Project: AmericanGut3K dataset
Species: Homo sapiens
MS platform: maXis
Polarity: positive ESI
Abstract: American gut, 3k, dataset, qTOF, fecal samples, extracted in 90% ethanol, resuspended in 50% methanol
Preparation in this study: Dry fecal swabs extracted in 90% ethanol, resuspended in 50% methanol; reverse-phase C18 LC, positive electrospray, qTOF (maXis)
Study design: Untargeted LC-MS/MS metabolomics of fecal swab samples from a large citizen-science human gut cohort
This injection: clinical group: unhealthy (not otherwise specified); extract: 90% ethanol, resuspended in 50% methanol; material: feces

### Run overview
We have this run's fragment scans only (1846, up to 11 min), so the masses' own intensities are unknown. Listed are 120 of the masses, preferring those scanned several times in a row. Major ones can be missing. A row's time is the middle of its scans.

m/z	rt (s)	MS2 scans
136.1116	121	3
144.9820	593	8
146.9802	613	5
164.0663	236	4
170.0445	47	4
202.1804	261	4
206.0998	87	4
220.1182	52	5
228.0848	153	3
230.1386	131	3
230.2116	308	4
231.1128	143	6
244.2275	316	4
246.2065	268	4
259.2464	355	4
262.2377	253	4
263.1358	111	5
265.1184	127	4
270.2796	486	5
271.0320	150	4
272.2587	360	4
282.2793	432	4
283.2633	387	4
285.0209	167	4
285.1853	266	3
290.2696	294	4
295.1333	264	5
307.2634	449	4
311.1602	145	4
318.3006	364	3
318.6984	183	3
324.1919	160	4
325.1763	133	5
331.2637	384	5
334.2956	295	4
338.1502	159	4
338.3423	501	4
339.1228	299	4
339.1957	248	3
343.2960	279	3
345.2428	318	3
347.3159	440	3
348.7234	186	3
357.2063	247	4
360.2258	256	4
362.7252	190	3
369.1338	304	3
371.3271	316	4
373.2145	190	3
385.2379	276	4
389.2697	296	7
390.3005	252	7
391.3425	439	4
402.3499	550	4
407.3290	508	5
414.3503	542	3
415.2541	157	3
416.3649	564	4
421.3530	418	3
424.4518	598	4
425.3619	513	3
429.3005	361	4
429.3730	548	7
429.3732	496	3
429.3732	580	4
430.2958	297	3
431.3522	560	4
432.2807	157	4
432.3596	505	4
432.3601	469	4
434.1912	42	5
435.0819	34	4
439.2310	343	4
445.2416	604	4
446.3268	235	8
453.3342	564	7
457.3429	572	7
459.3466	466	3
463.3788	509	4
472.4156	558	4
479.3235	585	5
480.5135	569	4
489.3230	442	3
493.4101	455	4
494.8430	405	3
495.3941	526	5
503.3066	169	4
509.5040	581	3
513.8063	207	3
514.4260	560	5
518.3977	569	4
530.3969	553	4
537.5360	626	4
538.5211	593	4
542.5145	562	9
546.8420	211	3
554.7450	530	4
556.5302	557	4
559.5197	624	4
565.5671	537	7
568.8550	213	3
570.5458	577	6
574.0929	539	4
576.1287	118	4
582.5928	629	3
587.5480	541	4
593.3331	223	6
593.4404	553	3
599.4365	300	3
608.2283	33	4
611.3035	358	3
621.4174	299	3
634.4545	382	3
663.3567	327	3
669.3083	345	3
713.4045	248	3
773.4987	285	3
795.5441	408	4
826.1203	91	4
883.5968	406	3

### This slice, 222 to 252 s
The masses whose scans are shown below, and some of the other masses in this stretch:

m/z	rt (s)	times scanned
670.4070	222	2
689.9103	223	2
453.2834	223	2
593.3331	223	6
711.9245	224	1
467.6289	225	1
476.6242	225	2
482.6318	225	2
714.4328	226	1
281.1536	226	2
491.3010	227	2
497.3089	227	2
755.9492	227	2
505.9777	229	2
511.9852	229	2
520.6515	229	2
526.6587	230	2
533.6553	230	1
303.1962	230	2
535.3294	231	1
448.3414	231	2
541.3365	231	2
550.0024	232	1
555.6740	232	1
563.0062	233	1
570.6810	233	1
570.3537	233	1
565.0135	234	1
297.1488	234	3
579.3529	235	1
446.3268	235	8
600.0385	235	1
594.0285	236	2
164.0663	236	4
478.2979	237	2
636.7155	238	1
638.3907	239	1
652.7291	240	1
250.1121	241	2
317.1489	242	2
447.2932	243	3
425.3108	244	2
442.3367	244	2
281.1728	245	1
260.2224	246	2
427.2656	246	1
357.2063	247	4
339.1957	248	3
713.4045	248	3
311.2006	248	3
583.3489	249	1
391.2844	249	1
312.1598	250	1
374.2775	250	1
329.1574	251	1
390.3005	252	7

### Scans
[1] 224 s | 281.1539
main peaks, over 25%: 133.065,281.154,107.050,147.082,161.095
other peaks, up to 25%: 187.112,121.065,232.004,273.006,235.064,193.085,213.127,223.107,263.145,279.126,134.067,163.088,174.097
Best ion formula, uncertain: C19H21O2+. This ion alone may not settle the call.
Peaks:
- 107.050 C7H7O+
- 121.065 C8H9O+
- 133.065 C9H9O+
- 187.112 C13H15O+ (C6H6O lost)
- 213.127 C15H17O+ (C4H4O lost)
- 281.154 C19H21O2+ precursor

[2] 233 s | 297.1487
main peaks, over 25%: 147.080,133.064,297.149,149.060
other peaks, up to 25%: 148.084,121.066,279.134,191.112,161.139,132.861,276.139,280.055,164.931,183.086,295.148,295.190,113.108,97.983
Composition C19H21O3+; not identified further. A better scan would help confirm this.
Peaks:
- 147.080 C10H11O+
- 149.060 C9H9O2+
- 297.149 C19H21O3+ precursor

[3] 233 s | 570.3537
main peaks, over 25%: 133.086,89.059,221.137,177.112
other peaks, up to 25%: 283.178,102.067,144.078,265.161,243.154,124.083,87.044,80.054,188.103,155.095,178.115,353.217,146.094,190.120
Small ions: 89.059 C4H9O2+, 87.044 C4H7O2+.

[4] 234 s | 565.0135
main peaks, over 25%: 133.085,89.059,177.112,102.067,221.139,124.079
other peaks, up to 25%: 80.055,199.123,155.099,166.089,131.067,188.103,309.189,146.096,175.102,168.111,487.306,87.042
Small ions: 146.096 C10H12N+, 89.059 C4H9O2+.

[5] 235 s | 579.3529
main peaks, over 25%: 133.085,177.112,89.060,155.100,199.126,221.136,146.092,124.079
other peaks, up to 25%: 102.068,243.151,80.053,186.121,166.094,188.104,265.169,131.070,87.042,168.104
Best ion formula, uncertain: C32H51O9+. A better scan would help confirm this.
Peaks:
- 131.070 C6H11O3+

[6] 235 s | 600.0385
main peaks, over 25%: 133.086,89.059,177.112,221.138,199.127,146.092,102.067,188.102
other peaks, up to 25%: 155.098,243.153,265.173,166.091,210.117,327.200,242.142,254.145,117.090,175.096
Small ions: 146.092 C5H12N3O2+, 133.086 C6H13O3+, 89.059 C4H9O2+.

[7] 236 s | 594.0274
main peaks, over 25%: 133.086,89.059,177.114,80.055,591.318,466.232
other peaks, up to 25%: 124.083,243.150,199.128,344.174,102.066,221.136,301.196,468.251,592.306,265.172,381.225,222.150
Small ions: 133.086 C6H13O3+, 102.066 C3H8N3O+.

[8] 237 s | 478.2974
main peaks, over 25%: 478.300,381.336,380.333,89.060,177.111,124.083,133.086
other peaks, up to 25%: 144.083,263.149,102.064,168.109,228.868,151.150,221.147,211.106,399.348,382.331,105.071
Best ion formula, uncertain: C27H44NO4S+. A better scan would help confirm this.

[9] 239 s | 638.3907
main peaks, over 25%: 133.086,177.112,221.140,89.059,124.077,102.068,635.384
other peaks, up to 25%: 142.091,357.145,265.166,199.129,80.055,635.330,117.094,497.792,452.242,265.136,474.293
Small ions: 133.086 C6H13O3+, 89.059 C4H9O2+.

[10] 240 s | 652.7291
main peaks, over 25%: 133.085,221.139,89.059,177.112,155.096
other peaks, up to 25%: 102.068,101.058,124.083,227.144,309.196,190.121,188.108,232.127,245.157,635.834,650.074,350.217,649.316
Small ions: 89.059 C4H9O2+.

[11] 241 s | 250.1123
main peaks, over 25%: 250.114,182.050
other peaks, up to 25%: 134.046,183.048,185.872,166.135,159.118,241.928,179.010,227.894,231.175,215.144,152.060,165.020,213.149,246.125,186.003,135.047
Losses from the precursor: C5H8 to 182.050. Small ions: 134.046 C5H4N5+.

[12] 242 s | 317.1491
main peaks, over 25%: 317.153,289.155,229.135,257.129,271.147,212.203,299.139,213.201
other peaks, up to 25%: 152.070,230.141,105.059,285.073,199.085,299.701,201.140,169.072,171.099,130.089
Losses from the precursor: H2O to 299.139, CO to 289.155.

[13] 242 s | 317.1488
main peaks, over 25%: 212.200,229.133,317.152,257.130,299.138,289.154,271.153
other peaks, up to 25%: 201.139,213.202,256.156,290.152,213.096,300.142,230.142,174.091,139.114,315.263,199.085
Losses from the precursor: H2O to 299.138, CO to 289.154.

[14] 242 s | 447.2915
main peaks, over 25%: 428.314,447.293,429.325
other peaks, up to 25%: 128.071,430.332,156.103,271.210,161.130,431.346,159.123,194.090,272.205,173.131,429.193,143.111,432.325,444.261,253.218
Best ion formula, uncertain: C21H44NaO8+. This ion alone may not settle the call. Much of the strong signal is not assigned to this ion.

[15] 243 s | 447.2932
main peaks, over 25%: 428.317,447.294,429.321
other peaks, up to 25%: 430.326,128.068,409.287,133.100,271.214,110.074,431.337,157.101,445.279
Best ion formula, uncertain: C21H44NaO8+. This ion alone may not settle the call. Much of the strong signal is not assigned to this ion.

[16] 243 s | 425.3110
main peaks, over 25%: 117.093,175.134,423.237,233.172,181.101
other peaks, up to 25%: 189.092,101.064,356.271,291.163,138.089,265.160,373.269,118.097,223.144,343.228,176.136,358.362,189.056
Best ion formula, uncertain: C21H45O8+. Much of the strong signal is not assigned to this ion.

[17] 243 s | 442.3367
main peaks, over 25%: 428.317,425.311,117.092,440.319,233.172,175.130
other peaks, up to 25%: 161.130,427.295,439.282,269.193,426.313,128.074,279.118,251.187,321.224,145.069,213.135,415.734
Best ion formula, uncertain: C21H48NO8+. A better scan would help confirm this. Much of the strong signal is not assigned to this ion.

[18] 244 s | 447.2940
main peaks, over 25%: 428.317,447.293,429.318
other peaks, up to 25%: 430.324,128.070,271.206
Best ion formula, uncertain: C21H44NaO8+. This ion alone may not settle the call. Much of the strong signal is not assigned to this ion.

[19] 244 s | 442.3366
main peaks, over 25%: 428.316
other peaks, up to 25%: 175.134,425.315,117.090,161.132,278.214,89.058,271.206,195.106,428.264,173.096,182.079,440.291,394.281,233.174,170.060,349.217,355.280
Best ion formula, uncertain: C21H48NO8+. A better scan would help confirm this. Much of the strong signal is not assigned to this ion.

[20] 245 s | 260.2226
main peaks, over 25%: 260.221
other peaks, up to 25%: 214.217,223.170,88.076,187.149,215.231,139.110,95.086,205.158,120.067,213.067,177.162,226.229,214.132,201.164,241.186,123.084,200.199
Ion C14H30NO3+, likely [M+H]+ of C14H29NO3; structure open.

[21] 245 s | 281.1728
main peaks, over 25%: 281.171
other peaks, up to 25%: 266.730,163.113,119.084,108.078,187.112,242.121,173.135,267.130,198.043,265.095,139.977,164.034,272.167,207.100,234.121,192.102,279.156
Best ion formula, uncertain: C14H26NaO4+. This ion alone may not settle the call.

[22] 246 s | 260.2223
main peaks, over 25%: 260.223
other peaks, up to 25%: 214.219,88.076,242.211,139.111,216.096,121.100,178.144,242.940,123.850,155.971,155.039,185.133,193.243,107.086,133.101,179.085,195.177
Ion C14H30NO3+, likely [M+H]+ of C14H29NO3; structure open.

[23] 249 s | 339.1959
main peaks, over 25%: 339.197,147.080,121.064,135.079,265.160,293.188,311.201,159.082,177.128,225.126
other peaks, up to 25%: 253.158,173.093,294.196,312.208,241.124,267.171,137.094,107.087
Losses from the precursor: CO to 311.201.

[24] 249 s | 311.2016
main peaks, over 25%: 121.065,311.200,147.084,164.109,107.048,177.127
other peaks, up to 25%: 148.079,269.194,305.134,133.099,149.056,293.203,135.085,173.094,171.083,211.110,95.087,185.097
Best ion formula, uncertain: C21H27O2+. Possibly formed in the source.

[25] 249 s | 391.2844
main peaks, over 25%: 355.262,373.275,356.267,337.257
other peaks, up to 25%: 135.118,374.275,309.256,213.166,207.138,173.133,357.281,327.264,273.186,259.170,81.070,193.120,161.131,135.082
Composition C24H39O4+; not identified further. A better scan would help confirm this.

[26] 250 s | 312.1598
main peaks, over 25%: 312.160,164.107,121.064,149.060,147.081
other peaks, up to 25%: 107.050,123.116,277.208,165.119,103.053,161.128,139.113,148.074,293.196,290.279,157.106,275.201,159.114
Ion C19H22NO3+, likely [M+H]+ of C19H21NO3; structure open.
Peaks:
- 107.050 C7H7O+
- 121.064 C8H9O+
- 123.116 C9H15+
- 147.081 C10H11O+
- 149.060 C9H9O2+
- 164.107 C10H14NO+
- 312.160 C19H22NO3+ precursor

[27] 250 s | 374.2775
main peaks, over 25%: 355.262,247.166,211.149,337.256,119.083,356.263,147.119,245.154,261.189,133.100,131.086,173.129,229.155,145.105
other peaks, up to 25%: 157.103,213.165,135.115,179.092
Not annotated.

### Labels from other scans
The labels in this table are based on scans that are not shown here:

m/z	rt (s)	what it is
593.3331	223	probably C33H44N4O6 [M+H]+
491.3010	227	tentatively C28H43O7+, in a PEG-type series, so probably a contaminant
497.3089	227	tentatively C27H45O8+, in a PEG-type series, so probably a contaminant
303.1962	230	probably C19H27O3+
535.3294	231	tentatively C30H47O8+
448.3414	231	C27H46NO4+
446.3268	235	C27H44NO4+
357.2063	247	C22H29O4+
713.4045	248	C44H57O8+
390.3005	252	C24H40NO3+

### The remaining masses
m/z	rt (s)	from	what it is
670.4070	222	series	probably an ethoxylated polymer, one of a series 44.026 Da apart in neutral mass
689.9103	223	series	probably an ethoxylated polymer, one of a series 44.026 Da apart in neutral mass
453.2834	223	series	probably an ethoxylated polymer, one of a series 44.026 Da apart in neutral mass
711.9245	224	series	probably an ethoxylated polymer, one of a series 44.026 Da apart in neutral mass
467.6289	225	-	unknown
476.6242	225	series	probably an ethoxylated polymer, one of a series 44.026 Da apart in neutral mass
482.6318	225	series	probably an ethoxylated polymer, one of a series 44.026 Da apart in neutral mass
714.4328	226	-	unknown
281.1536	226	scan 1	tentatively C19H21O2+
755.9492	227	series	probably an ethoxylated polymer, one of a series 44.026 Da apart in neutral mass
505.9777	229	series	probably an ethoxylated polymer, one of a series 44.026 Da apart in neutral mass
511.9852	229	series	probably an ethoxylated polymer, one of a series 44.026 Da apart in neutral mass
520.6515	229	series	probably an ethoxylated polymer, one of a series 44.026 Da apart in neutral mass
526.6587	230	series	probably an ethoxylated polymer, one of a series 44.026 Da apart in neutral mass
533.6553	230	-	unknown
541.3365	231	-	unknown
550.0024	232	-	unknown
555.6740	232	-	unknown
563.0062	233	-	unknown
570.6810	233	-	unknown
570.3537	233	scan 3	unknown
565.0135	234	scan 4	unknown
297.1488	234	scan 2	probably C19H21O3+
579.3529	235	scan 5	tentatively C32H51O9+
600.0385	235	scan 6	unknown
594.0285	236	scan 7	unknown
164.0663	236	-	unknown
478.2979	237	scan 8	tentatively C27H44NO4S+
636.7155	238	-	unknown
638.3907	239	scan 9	unknown
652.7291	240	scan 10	unknown
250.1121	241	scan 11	unknown
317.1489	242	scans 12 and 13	unknown
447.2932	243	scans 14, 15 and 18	tentatively C21H44NaO8+ (the spectrum may be mixed)
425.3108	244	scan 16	tentatively C21H45O8+ (the spectrum may be mixed)
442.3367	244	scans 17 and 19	tentatively C21H48NO8+ (the spectrum may be mixed)
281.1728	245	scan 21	tentatively C14H26NaO4+
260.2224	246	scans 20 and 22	probably C14H29NO3 [M+H]+
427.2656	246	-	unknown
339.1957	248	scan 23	unknown
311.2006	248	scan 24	tentatively C21H27O2+
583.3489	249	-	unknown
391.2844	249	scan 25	probably C24H39O4+
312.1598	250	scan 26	probably C19H21NO3 [M+H]+
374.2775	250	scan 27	unknown
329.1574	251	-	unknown